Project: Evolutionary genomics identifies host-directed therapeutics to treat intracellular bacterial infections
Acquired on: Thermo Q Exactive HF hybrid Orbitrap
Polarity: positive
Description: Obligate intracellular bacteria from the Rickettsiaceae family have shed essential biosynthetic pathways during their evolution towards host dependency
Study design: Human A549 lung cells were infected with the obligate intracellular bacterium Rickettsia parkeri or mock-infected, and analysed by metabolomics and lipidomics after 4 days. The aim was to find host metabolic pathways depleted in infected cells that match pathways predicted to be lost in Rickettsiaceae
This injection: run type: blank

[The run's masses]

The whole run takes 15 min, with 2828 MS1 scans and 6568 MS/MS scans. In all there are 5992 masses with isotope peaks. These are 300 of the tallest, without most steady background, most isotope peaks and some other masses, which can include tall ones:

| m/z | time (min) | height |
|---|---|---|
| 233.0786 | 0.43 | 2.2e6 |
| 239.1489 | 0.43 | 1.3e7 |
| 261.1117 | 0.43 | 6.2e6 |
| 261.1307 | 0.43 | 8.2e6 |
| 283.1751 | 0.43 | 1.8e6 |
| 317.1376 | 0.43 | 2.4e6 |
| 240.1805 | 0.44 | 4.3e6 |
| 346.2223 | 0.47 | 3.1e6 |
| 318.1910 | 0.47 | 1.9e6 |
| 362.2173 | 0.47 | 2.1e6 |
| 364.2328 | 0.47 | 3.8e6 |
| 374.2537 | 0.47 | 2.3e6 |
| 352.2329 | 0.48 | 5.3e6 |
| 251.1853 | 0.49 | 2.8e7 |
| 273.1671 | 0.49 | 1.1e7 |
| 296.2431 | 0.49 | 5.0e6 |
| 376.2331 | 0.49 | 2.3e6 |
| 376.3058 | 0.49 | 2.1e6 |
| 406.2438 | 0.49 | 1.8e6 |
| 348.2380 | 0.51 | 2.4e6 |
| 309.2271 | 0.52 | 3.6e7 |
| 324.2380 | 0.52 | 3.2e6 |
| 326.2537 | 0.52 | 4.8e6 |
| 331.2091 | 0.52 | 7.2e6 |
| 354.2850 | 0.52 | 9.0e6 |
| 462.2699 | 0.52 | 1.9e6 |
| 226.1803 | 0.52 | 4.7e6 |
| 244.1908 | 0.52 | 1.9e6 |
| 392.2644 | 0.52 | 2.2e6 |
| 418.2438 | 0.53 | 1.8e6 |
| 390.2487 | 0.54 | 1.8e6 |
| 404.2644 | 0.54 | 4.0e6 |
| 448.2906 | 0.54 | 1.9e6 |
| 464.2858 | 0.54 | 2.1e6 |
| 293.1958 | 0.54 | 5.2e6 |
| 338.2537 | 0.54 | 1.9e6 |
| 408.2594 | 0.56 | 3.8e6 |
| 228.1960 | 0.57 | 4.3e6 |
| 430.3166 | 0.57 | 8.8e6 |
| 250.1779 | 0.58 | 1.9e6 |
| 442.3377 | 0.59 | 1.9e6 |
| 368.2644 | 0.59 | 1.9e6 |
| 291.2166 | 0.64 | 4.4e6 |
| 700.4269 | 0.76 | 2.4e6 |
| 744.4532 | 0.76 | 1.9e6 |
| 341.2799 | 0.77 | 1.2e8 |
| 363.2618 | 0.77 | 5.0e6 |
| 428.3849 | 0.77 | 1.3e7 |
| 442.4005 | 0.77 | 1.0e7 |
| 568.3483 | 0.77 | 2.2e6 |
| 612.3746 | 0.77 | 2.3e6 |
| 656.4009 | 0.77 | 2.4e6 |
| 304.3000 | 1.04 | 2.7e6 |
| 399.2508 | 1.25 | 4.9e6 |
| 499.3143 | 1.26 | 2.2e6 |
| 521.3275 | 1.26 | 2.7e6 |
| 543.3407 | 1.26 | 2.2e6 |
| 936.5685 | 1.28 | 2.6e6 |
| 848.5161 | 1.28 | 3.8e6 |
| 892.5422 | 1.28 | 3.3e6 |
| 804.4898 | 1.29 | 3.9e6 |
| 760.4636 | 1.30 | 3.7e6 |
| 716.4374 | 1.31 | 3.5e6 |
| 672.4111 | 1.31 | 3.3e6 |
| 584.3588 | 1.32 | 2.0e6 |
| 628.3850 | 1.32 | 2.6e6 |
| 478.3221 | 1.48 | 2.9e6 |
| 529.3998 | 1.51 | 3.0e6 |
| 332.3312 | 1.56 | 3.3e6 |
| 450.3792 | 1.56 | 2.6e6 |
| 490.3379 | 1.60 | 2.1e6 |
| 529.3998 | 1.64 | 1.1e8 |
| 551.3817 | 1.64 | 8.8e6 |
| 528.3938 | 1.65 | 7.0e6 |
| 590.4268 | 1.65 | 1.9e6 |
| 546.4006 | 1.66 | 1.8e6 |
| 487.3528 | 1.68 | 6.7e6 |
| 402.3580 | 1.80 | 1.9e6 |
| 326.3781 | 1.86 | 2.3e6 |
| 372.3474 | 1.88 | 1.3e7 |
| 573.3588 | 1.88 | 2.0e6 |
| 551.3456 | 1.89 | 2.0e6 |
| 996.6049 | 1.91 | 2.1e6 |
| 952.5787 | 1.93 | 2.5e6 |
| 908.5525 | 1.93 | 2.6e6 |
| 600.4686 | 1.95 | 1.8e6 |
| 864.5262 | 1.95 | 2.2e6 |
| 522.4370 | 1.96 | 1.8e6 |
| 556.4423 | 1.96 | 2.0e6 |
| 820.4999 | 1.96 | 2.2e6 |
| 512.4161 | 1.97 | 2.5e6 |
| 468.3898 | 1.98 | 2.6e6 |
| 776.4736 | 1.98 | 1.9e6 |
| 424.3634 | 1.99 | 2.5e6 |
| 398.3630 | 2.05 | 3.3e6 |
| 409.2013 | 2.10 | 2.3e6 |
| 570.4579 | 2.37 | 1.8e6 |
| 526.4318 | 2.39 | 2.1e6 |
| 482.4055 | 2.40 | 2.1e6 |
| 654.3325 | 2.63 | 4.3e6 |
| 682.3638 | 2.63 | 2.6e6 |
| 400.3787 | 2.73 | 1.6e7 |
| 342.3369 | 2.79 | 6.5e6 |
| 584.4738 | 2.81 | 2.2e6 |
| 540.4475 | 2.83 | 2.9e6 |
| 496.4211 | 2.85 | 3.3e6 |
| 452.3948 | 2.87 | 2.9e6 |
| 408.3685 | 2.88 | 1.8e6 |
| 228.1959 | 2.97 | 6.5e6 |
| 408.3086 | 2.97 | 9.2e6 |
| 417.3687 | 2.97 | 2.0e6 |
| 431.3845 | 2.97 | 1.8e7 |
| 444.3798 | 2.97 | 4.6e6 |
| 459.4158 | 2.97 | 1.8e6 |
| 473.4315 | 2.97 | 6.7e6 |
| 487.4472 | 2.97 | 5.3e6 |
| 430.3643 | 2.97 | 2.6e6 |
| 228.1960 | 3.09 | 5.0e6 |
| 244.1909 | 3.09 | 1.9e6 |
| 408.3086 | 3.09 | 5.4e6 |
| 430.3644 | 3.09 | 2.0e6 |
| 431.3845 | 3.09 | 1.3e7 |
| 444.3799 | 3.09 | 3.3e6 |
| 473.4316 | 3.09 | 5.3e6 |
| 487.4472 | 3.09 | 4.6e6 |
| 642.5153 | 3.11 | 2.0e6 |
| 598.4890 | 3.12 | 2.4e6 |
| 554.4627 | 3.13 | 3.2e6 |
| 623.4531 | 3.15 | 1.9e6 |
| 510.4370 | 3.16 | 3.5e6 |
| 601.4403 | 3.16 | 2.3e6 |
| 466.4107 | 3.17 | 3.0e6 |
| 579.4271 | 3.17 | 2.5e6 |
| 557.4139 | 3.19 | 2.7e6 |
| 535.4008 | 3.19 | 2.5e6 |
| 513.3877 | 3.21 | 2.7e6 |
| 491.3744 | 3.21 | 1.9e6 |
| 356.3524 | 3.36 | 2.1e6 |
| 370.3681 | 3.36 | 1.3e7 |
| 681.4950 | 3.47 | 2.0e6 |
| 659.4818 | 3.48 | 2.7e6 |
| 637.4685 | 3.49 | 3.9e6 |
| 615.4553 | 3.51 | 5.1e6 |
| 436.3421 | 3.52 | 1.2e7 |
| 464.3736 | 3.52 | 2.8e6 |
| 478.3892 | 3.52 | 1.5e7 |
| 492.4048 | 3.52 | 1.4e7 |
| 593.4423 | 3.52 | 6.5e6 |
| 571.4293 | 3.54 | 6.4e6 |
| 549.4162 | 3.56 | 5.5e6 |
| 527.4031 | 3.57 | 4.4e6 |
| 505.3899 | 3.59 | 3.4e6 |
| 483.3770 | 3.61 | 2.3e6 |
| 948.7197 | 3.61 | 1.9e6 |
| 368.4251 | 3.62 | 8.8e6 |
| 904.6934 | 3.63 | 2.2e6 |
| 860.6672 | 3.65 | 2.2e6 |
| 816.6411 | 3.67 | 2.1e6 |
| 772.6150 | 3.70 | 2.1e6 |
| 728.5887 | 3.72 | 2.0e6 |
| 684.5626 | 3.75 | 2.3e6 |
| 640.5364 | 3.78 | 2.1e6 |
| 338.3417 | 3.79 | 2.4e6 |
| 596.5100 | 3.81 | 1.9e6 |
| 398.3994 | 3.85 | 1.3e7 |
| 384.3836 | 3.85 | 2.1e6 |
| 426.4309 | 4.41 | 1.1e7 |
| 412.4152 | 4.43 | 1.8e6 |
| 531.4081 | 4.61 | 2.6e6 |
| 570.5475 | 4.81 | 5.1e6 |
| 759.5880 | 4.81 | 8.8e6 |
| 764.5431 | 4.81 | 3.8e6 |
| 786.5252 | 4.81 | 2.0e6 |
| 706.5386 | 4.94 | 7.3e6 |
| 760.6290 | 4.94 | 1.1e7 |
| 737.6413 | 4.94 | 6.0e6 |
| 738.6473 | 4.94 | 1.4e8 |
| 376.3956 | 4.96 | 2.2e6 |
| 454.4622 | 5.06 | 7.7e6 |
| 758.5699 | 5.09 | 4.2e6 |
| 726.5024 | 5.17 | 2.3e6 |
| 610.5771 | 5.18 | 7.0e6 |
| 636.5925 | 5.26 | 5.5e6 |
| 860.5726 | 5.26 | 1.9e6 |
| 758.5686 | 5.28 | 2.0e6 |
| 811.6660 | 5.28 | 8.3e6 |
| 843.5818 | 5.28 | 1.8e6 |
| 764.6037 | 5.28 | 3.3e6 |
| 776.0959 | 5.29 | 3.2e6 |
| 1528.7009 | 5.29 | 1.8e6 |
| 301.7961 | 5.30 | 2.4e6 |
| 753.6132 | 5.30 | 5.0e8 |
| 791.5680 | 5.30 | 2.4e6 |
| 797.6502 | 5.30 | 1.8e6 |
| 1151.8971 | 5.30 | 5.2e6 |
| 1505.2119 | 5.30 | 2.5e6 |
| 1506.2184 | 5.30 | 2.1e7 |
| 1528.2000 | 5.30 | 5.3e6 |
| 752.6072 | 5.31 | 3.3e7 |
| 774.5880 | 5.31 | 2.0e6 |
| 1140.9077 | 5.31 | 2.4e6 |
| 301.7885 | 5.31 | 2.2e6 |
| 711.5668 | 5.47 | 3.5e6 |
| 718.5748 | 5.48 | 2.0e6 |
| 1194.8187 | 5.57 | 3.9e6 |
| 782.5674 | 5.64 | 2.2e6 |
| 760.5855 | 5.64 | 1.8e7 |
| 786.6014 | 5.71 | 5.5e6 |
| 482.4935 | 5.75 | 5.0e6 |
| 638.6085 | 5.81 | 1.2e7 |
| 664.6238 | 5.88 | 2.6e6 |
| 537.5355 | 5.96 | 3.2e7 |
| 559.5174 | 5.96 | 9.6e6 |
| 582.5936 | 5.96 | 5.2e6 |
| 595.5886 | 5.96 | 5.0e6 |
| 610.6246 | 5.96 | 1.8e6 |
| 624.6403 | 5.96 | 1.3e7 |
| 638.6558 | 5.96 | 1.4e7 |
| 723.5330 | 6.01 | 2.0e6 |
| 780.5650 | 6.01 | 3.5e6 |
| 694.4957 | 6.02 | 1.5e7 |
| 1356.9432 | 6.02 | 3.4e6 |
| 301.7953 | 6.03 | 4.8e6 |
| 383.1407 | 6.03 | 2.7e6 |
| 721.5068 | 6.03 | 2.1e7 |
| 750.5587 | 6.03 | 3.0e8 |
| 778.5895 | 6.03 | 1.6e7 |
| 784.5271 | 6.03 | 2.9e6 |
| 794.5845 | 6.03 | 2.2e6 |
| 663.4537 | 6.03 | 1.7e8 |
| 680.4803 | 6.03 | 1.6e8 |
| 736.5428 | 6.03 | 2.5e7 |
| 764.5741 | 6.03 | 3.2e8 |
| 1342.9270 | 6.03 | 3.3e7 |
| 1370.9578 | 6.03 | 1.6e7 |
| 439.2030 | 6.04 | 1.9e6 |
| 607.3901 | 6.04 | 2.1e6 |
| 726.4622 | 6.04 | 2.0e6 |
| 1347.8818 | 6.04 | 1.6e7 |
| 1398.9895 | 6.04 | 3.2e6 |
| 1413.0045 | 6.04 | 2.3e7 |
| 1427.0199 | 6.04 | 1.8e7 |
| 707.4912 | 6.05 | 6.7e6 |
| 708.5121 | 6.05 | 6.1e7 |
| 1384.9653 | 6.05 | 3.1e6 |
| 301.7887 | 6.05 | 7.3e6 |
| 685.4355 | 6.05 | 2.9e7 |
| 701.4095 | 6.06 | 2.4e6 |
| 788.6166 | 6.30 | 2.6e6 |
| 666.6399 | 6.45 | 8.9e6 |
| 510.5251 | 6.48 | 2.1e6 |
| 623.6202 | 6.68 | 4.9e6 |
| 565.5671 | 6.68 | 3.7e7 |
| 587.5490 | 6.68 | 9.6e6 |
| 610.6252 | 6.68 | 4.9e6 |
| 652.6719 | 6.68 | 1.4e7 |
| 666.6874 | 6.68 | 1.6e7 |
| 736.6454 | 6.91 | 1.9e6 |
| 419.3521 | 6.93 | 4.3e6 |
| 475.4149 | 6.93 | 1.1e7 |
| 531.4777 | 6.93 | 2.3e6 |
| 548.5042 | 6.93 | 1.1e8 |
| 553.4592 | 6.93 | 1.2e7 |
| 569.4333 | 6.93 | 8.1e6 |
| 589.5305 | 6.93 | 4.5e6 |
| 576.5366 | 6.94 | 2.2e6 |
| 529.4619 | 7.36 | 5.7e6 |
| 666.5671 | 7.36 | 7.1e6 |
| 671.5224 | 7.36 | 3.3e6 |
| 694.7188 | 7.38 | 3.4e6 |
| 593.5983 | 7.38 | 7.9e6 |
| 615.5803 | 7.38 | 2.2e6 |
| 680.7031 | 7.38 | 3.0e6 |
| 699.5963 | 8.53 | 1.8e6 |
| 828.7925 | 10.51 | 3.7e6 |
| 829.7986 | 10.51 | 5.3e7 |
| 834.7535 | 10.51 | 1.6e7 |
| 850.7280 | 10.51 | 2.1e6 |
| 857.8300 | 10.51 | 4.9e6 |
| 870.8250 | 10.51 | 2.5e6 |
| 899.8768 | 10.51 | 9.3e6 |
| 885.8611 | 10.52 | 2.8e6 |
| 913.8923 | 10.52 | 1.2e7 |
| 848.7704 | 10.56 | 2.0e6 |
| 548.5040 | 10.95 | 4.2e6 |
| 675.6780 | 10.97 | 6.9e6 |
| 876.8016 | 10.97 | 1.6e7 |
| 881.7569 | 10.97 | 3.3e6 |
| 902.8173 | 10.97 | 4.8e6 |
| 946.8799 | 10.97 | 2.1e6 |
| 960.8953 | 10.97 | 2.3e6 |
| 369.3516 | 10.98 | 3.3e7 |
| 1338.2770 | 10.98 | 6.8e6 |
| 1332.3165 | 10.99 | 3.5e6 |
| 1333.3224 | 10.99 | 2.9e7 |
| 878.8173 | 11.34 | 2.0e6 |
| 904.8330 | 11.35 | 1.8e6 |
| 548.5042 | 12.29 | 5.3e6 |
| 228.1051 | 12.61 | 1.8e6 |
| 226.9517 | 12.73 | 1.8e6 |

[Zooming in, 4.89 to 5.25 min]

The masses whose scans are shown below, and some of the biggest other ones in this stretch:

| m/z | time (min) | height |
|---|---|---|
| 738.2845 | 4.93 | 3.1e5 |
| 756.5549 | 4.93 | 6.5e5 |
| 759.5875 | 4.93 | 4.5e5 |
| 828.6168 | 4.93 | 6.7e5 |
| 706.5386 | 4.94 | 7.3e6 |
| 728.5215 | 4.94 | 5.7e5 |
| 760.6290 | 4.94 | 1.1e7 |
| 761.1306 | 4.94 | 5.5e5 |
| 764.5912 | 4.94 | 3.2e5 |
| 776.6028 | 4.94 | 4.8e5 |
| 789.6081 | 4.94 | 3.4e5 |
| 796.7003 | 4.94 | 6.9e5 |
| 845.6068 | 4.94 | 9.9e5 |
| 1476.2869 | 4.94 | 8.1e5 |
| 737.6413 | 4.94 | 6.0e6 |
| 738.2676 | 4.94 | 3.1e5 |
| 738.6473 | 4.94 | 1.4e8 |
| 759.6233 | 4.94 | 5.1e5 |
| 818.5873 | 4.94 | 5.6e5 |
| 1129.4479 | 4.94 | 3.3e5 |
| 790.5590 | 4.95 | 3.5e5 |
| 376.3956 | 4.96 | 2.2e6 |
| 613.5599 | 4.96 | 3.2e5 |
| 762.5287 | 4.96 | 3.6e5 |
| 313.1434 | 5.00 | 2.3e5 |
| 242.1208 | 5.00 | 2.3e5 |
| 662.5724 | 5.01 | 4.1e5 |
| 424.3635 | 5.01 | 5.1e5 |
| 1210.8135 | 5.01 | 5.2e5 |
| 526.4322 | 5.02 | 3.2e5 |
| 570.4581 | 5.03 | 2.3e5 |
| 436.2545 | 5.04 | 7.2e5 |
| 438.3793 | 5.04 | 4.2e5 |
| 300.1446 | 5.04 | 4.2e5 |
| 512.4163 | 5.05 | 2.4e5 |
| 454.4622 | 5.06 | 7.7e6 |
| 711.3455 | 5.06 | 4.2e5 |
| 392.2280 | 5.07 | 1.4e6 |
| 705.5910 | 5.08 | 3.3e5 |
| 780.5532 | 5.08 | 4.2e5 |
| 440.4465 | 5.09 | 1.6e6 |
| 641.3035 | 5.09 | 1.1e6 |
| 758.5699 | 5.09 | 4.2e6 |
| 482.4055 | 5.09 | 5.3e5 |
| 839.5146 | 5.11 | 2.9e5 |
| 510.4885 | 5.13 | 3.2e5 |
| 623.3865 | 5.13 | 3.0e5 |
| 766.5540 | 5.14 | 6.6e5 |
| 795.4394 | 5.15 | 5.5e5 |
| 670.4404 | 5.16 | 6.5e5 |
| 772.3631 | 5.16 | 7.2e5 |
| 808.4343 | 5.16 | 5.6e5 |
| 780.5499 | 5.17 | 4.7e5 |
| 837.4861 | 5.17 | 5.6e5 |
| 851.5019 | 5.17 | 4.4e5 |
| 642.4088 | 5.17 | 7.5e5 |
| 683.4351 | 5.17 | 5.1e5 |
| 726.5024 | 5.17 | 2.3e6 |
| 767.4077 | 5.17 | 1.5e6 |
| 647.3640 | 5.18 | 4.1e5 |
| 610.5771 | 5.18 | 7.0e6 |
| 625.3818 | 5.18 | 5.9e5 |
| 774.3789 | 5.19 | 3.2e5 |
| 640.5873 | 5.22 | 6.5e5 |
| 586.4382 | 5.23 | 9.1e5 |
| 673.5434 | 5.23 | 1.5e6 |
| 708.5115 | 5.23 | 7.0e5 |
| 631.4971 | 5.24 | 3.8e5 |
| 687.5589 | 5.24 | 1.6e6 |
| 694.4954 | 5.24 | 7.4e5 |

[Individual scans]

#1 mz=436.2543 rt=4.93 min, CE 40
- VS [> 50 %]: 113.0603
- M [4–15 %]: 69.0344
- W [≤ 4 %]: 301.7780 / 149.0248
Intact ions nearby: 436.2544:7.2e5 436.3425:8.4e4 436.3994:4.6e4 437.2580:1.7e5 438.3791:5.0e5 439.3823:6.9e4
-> Tentatively C=C(C)C(=O)OCCOCCOCCOCCOCCOCCOC(=O)C(=C)C (C20H34O9, [M+NH4]+). (p = 0.68). Class: Carboxylic acids and derivatives.
Assigned peaks:
  69.0344 = C4H5O+
  113.0603 = C6H9O2+
Structure candidates for C20H34O9 [M+NH4]+, most likely first:
  C=C(C)C(=O)OCCOCCOCCOCCOCCOCCOC(=O)C(=C)C: 68%
  something else: 32%

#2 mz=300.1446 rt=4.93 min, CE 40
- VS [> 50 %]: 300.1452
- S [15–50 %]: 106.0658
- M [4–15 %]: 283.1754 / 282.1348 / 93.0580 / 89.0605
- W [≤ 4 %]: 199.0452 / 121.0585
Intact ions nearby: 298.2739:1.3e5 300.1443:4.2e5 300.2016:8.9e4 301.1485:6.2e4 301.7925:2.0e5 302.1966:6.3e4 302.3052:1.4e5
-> C14H22NO6+ fits the precursor's mass; [M+H]+ of C14H21NO6. Structure not assigned.
Assigned peaks:
  89.0605 = C4H9O2+
  93.0580 = C6H7N+•
  106.0658 = C7H8N+
  282.1348 = C14H20NO5+ (H2O lost)
  300.1452 = C14H22NO6+ (precursor)

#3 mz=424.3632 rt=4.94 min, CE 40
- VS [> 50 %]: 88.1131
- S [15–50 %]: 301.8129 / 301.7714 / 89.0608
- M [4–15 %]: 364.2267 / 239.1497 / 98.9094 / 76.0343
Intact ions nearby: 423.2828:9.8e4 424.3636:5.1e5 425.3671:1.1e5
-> Tentative composition C22H50NO6+. This scan alone may not settle the call. (p = 0.85).
Assigned peaks:
  239.1497 = C10H23O6+

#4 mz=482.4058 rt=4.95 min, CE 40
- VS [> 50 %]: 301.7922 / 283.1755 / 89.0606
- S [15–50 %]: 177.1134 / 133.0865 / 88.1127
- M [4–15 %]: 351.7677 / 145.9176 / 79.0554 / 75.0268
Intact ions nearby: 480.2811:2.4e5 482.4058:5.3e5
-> C25H56NO7+; most likely C25H52O7 as [M+NH4]+. No structure assigned. (p = 0.89).
Assigned peaks:
  79.0554 = C6H7+
Structure candidates for C25H52O7 [M+NH4]+, most likely first:
  CCCCCCCCCCCCCOCCOCCOCCOCCOCCOCCO: 28%
  CCCCCCCCCCCC(C)OCCOCCOCCOCCOCCOCCO (in silico): 6%
  something else: 66%

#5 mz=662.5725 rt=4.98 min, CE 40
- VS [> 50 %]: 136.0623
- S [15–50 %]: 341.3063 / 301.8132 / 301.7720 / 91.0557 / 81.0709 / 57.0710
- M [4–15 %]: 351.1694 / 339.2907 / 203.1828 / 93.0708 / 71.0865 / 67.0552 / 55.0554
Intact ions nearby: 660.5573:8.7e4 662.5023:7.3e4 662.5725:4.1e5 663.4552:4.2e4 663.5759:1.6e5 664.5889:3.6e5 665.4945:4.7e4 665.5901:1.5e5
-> Tentative composition C41H76NO5+. This spectrum alone may not be enough to confirm it. (p = 0.72).
Assigned peaks:
  55.0554 = C4H7+
  57.0710 = C4H9+
  67.0552 = C5H7+
  71.0865 = C5H11+
  81.0709 = C6H9+
  91.0557 = C7H7+
  93.0708 = C7H9+
  339.2907 = C21H39O3+
  341.3063 = C21H41O3+

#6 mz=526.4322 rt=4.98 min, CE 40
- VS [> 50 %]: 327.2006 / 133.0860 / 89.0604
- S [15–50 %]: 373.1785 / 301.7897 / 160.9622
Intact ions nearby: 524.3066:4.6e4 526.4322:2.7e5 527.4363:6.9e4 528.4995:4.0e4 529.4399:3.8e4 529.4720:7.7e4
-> The ion is C27H60NO8+. This scan alone may not settle the call.

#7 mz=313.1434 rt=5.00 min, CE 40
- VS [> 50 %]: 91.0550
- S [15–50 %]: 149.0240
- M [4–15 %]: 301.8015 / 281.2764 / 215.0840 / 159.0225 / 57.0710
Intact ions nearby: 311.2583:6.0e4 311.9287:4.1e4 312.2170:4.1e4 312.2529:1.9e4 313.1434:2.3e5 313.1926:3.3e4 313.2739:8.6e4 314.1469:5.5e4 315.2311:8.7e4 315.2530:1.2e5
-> [M+H]+ of C19H20O4; probably Benzyl butyl phthalate, CCCCOC(=O)c1ccccc1C(=O)OCc1ccccc1 or a near isomer. (p = 0.82). Class: Benzene and substituted derivatives.
Assigned peaks:
  57.0710 = C4H9+
  91.0550 = C7H7+
  149.0240 = C8H5O3+

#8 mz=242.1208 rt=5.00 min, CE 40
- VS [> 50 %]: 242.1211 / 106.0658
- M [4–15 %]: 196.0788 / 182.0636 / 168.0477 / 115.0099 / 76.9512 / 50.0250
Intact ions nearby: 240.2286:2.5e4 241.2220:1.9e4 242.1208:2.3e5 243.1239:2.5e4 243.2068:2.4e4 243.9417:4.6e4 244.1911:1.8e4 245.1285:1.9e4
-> C12H20NO2S+; most likely C12H19NO2S as [M+H]+. No structure assigned. This scan alone may not settle the call. (p = 0.73).
Assigned peaks:
  106.0658 = C7H8N+
  182.0636 = C9H12NOS+ (C3H8O lost)
  242.1211 = C12H20NO2S+ (precursor)

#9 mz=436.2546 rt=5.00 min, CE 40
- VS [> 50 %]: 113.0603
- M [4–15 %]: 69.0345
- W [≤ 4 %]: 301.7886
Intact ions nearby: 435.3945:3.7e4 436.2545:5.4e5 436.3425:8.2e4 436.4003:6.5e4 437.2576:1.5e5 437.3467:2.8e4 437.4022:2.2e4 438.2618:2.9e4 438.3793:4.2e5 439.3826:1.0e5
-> C20H38NO9+; most likely C20H34O9 as [M+NH4]+. No structure assigned. (p = 0.86).
Assigned peaks:
  69.0345 = C4H5O+
  113.0603 = C6H9O2+
Structure candidates for C20H34O9 [M+NH4]+, most likely first:
  C=C(C)C(=O)OCCOCCOCCOCCOCCOCCOC(=O)C(=C)C: 57%
  something else: 43%

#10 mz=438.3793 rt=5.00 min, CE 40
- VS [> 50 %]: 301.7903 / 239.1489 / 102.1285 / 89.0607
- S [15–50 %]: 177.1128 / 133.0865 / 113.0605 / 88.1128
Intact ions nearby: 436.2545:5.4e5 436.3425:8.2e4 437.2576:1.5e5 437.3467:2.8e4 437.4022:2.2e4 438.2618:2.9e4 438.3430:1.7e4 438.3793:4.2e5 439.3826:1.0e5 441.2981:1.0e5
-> Tentative composition C23H52NO6+. (p = 0.75).
Assigned peaks:
  113.0605 = C6H9O2+

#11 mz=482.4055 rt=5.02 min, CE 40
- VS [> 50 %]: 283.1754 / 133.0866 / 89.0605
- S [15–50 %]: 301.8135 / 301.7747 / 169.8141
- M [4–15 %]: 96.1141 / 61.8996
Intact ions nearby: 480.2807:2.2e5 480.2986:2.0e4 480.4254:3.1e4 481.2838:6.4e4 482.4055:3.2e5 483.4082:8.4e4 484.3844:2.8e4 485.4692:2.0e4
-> The ion is C25H56NO7+. This scan alone may not settle the call.

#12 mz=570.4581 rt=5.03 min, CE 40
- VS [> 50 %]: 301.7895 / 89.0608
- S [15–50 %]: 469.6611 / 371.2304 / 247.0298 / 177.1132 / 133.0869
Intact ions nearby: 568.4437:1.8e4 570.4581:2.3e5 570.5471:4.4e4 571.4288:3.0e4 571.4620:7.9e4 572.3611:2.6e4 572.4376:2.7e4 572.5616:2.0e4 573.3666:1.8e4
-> C29H64NO9+; most likely C29H60O9 as [M+NH4]+. No structure assigned. (p = 0.90). Class: Organooxygen compounds. This scan alone may not settle the call.
Assigned peaks:
  89.0608 = C4H9O2+
  133.0869 = C6H13O3+
  177.1132 = C8H17O4+
  371.2304 = C16H35O9+
Structure candidates for C29H60O9 [M+NH4]+, most likely first:
  CCCCCCCCCCCC(C)OCCOCCOCCOCCOCCOCCOCCOCCO: 23%
  CCCCCCCCCCCCCOCCOCCOCCOCCOCCOCCOCCOCCO: 13%
  CCCCCCCCCCC(CC)OCCOCCOCCOCCOCCOCCOCCOCCO (in silico): 3%
  CCCCCCC(CCCCCC)OCCOCCOCCOCCOCCOCCOCCOCCO (in silico): 3%
  something else: 58%

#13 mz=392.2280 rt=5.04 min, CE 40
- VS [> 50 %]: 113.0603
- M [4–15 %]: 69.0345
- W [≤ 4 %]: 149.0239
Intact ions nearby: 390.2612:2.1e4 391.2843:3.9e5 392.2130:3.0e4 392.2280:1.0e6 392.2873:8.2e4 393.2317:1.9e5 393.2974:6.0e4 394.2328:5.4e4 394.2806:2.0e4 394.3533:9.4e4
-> Tentatively C=C(C)C(=O)OCCOCCOCCOCCOCCOC(=O)C(=C)C (C18H30O8, [M+NH4]+). (p = 0.68).
Assigned peaks:
  69.0345 = C4H5O+
  113.0603 = C6H9O2+
Structure candidates for C18H30O8 [M+NH4]+, most likely first:
  C=C(C)C(=O)OCCOCCOCCOCCOCCOC(=O)C(=C)C: 68%
  something else: 32%

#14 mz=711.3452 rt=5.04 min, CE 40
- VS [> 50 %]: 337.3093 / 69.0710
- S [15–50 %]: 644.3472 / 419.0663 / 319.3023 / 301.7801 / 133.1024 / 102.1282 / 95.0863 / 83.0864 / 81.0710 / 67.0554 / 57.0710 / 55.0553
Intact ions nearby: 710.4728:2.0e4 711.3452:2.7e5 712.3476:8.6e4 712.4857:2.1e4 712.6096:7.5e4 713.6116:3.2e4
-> Fragments with one fitting formula: 133.1024 C10H13+, 102.1282 C6H16N+, 95.0863 C7H11+, 83.0864 C6H11+. No confident formula. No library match.

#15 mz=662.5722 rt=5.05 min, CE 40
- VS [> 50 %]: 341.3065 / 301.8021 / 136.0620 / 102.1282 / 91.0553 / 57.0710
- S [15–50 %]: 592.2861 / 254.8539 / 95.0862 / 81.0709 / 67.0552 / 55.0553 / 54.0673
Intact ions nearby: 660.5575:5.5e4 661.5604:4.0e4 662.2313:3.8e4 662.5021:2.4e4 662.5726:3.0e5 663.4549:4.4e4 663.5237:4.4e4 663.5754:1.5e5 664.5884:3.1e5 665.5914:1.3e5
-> Tentative composition C41H76NO5+. (p = 0.69).
Assigned peaks:
  55.0553 = C4H7+
  57.0710 = C4H9+
  67.0552 = C5H7+
  81.0709 = C6H9+
  91.0553 = C7H7+
  95.0862 = C7H11+
  341.3065 = C21H41O3+

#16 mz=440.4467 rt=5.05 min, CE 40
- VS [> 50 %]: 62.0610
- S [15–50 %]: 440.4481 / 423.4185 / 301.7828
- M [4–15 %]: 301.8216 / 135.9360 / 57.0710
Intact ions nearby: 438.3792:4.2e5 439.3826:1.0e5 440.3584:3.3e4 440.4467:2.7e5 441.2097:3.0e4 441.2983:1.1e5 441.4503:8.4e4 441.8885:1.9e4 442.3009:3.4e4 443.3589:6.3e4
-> Tentative composition C28H58NO2+. This scan alone may not settle the call. (p = 0.87).
Assigned peaks:
  57.0710 = C4H9+
  62.0610 = C2H8NO+
  440.4481 = C28H58NO2+ (precursor)
Structure candidates, most likely first:
  NAE 26:0, CCCCCCCCCCCCCCCCCCCCCCCCCC(=O)NCCO as [M+H]+: 33%
  2,4,6,8-tetramethyltetracos-2-enoic acid, CCCCCCCCCCCCCCCCC(C)CC(C)CC(C)C=C(C)C(=O)O as [M+NH4]+: 5%
  tetracosyl 2-methylprop-2-enoate, C=C(C)C(=O)OCCCCCCCCCCCCCCCCCCCCCCCC as [M+NH4]+: 4%
  something else: 58%

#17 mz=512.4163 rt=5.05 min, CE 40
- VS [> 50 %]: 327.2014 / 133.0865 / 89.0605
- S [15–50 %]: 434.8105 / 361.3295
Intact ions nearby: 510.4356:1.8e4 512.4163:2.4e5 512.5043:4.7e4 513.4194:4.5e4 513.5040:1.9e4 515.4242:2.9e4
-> C26H58NO8+; most likely C26H54O8 as [M+NH4]+. No structure assigned. (p = 0.82).
Assigned peaks:
  89.0605 = C4H9O2+
  133.0865 = C6H13O3+
Structure candidates for C26H54O8 [M+NH4]+, most likely first:
  Dodecylheptaglycol, CCCCCCCCCCCCOCCOCCOCCOCCOCCOCCOCCO: 44%
  CCCCCCOCCOCCOCCOCCOCCOCCOCCOCCCCCC: 10%
  CCCCCCCOCCOCCOCCOCCOCCOCCOCCOCCCCC: 8%
  something else: 38%

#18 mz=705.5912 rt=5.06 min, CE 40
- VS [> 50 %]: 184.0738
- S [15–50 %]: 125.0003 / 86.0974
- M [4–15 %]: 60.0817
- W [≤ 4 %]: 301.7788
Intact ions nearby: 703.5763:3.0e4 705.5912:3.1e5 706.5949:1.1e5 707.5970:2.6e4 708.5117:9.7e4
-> Level 3: SM 34:0;O2 | C39H81N2O6P | [M+H]+.
Assigned peaks:
  60.0817 = C3H10N+
  86.0974 = C5H12N+
  125.0003 = C2H6O4P+
  184.0738 = C5H15NO4P+

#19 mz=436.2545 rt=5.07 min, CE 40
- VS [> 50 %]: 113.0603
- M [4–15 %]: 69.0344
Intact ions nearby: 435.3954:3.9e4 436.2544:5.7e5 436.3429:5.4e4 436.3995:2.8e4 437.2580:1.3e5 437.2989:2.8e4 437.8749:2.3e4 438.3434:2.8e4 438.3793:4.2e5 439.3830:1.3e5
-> Tentatively C=C(C)C(=O)OCCOCCOCCOCCOCCOCCOC(=O)C(=C)C (C20H34O9, [M+NH4]+). (p = 0.68). Class: Carboxylic acids and derivatives.
Assigned peaks:
  69.0344 = C4H5O+
  113.0603 = C6H9O2+
Structure candidates for C20H34O9 [M+NH4]+, most likely first:
  C=C(C)C(=O)OCCOCCOCCOCCOCCOCCOC(=O)C(=C)C: 68%
  something else: 32%

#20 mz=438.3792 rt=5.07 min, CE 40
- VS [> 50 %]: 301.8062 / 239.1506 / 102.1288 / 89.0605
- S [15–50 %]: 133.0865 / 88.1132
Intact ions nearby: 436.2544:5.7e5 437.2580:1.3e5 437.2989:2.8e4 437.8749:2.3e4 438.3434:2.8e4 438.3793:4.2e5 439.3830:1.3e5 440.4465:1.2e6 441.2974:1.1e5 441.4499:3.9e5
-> Tentative composition C23H52NO6+. (p = 0.75).
Assigned peaks:
  239.1506 = C10H23O6+

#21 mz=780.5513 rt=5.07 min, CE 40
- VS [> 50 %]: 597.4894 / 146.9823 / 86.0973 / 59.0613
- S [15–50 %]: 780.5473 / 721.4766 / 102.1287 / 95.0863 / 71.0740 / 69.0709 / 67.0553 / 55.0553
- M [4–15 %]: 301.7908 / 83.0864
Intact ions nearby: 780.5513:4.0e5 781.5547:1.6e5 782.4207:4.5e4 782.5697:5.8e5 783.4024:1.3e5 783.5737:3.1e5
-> A weak lead: PC 34:2, C42H80NO8P, [M+Na]+. Another ion of the same compound would help confirm this. (p = 0.50).
Assigned peaks:
  55.0553 = C4H7+
  67.0553 = C5H7+
  69.0709 = C5H9+
  83.0864 = C6H11+
  86.0973 = C5H12N+
  95.0863 = C7H11+
  102.1287 = C6H16N+
  146.9823 = C2H5NaO4P+
  780.5473 = C42H80NNaO8P+ (precursor)

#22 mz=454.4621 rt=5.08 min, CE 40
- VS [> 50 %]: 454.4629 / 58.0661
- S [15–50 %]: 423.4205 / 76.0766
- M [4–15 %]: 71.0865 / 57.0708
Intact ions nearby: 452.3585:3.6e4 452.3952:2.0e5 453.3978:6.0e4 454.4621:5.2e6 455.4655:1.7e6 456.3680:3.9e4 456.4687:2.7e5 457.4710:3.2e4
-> C29H60NO2+; most likely C29H59NO2 as [M+H]+. No structure assigned. (p = 0.99).
Assigned peaks:
  57.0708 = C4H9+
  58.0661 = C3H8N+
  71.0865 = C5H11+
  76.0766 = C3H10NO+
  454.4629 = C29H60NO2+ (precursor)

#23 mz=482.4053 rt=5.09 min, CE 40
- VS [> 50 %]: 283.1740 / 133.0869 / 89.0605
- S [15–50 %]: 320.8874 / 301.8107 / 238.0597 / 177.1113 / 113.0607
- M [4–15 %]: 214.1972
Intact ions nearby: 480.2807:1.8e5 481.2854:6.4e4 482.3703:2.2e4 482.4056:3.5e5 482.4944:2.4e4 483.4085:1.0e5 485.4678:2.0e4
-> The ion is C25H56NO7+. This scan alone may not settle the call.

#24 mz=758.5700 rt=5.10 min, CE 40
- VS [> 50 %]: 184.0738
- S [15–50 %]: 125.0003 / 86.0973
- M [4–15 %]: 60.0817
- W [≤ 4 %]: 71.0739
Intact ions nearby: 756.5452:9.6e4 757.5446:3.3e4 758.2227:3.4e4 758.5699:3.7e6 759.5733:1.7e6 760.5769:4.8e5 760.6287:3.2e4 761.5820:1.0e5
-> Appears at about the same time as scan 21, and together they fit one molecule, C42H80NO8P, as [M+Na]+ there and [M+H]+ here. PC 34:2, C42H80NO8P, [M+H]+; phosphatidylcholine by its class-specific fragments. Sum composition; the individual chains are not resolved.
Assigned peaks:
  60.0817 = C3H10N+
  86.0973 = C5H12N+
  125.0003 = C2H6O4P+
  184.0738 = C5H15NO4P+

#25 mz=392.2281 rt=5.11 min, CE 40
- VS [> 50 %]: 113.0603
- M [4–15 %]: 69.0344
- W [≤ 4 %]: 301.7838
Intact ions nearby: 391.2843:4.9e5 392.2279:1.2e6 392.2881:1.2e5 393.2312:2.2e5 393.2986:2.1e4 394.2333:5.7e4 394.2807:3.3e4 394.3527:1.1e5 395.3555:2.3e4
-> Tentatively C=C(C)C(=O)OCCOCCOCCOCCOCCOC(=O)C(=C)C or a related isomer (C18H30O8, [M+NH4]+). (p = 0.52).
Assigned peaks:
  69.0344 = C4H5O+
  113.0603 = C6H9O2+
Structure candidates for C18H30O8 [M+NH4]+, most likely first:
  C=C(C)C(=O)OCCOCCOCCOCCOCCOC(=O)C(=C)C: 37%
  something else: 63%

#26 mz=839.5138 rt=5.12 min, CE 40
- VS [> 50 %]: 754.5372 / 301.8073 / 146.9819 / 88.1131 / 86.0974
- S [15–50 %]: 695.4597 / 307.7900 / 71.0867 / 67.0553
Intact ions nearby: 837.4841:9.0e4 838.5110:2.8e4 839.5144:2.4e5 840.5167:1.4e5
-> Fragments with one fitting formula: 88.1131 C5H14N+, 86.0974 C5H12N+. Often a marker: 86.0974 (leucine or isoleucine immonium); isomers are possible. No confident formula. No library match.

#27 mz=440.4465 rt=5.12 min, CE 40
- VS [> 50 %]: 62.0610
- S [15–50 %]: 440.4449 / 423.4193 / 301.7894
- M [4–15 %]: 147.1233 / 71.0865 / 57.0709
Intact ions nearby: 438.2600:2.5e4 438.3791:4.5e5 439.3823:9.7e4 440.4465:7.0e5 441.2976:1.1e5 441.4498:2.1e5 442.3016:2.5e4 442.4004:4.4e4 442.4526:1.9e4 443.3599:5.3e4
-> C28H58NO2+; most likely C28H57NO2 as [M+H]+. No structure assigned. (p = 0.95).
Assigned peaks:
  57.0709 = C4H9+
  62.0610 = C2H8NO+
  71.0865 = C5H11+
  440.4449 = C28H58NO2+ (precursor)
Structure candidates for C28H57NO2 [M+H]+, most likely first:
  NAE 26:0, CCCCCCCCCCCCCCCCCCCCCCCCCC(=O)NCCO: 49%
  something else: 51%

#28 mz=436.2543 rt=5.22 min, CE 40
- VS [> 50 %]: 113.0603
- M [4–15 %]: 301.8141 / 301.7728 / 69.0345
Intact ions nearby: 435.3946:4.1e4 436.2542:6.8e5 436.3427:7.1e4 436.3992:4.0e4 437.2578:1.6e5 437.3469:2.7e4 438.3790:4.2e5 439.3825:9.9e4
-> Tentatively C=C(C)C(=O)OCCOCCOCCOCCOCCOCCOC(=O)C(=C)C (C20H34O9, [M+NH4]+). (p = 0.68).
Assigned peaks:
  69.0345 = C4H5O+
  113.0603 = C6H9O2+
Structure candidates for C20H34O9 [M+NH4]+, most likely first:
  C=C(C)C(=O)OCCOCCOCCOCCOCCOCCOC(=O)C(=C)C: 68%
  something else: 32%

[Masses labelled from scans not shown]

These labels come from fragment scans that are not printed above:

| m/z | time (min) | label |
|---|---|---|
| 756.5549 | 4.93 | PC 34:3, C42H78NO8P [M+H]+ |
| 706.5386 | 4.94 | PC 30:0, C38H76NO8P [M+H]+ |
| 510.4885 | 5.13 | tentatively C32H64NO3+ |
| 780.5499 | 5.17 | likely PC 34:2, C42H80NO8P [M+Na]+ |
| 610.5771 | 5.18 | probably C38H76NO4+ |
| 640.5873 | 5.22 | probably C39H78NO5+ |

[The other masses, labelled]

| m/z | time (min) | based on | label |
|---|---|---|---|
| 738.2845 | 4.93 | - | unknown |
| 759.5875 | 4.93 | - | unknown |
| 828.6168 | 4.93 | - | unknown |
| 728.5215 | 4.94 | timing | probably [M+Na]+ of the molecule that gives 706.5386 (PC 30:0) |
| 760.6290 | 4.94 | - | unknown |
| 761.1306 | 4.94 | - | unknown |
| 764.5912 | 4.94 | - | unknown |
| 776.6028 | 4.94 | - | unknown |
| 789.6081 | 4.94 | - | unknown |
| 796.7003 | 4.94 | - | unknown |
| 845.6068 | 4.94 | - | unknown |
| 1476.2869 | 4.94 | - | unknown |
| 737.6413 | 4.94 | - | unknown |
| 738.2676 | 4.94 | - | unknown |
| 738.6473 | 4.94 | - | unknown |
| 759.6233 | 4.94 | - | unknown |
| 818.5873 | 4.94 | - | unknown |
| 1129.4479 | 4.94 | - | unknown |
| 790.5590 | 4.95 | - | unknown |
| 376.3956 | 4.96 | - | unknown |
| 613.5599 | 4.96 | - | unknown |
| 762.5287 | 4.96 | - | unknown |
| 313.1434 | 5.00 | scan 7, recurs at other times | likely Benzyl butyl phthalate or an isomer, C19H20O4 [M+H]+, usually a lab contaminant (perhaps background, or a peak's tail) |
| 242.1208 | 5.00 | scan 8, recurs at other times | probably C12H19NO2S [M+H]+ (perhaps background, or a peak's tail) |
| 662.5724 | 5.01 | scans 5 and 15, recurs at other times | tentatively C41H76NO5+ (perhaps background, or a peak's tail) |
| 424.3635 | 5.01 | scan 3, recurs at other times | tentatively C22H50NO6+ (perhaps background, or a peak's tail) |
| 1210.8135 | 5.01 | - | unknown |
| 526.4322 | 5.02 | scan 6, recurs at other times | probably C27H60NO8+ (perhaps background, or a peak's tail) |
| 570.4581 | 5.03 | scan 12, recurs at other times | probably C29H60O9 [M+NH4]+ (perhaps background, or a peak's tail) |
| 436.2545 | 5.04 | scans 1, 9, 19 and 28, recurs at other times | tentatively C=C(C)C(=O)OCCOCCOCCOCCOCCOCCOC(=O)C(=C)C, C20H34O9 [M+NH4]+, usually a lab contaminant (perhaps background, or a peak's tail) |
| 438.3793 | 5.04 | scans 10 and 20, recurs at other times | tentatively C23H52NO6+ (perhaps background, or a peak's tail) |
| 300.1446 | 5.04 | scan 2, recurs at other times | probably C14H21NO6 [M+H]+ (perhaps background, or a peak's tail) |
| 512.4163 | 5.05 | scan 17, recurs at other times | probably C26H54O8 [M+NH4]+ (perhaps background, or a peak's tail) |
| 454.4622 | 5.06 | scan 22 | probably C29H59NO2 [M+H]+ |
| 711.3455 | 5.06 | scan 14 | unknown |
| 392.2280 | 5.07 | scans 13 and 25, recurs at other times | tentatively C=C(C)C(=O)OCCOCCOCCOCCOCCOC(=O)C(=C)C, C18H30O8 [M+NH4]+, usually a lab contaminant (perhaps background, or a peak's tail) |
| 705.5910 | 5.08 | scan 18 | SM 34:0;O2, C39H81N2O6P [M+H]+ |
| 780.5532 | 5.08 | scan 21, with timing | probably [M+Na]+ of the molecule that gives 758.5699 (PC 34:2) |
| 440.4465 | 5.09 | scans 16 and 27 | probably C28H57NO2 [M+H]+ |
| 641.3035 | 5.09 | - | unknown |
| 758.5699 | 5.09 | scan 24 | PC 34:2, C42H80NO8P [M+H]+ |
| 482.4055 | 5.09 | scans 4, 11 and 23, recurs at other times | probably C25H52O7 [M+NH4]+ (perhaps background, or a peak's tail) |
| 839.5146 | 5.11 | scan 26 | unknown |
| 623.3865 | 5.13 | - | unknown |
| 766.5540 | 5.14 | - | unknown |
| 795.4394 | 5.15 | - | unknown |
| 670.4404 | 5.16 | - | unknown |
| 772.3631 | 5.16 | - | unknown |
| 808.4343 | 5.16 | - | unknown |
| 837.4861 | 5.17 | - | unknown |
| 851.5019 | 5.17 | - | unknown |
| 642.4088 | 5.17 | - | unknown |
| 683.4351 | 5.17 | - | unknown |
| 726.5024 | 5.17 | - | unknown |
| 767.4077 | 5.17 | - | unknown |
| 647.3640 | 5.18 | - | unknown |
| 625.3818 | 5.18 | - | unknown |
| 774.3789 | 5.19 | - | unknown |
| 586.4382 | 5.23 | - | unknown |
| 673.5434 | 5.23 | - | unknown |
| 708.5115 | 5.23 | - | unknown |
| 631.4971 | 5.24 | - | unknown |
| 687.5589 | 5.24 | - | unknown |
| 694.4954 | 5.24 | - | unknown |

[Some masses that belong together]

- At 4.94 min, 2 masses probably come from one molecule, PC 30:0 (C38H76NO8P): 706.5386 [M+H]+ and 728.5215 [M+Na]+.
- At 5.09 min, 2 masses probably come from one molecule, PC 34:2 (C42H80NO8P): 758.5699 [M+H]+ and 780.5532 [M+Na]+.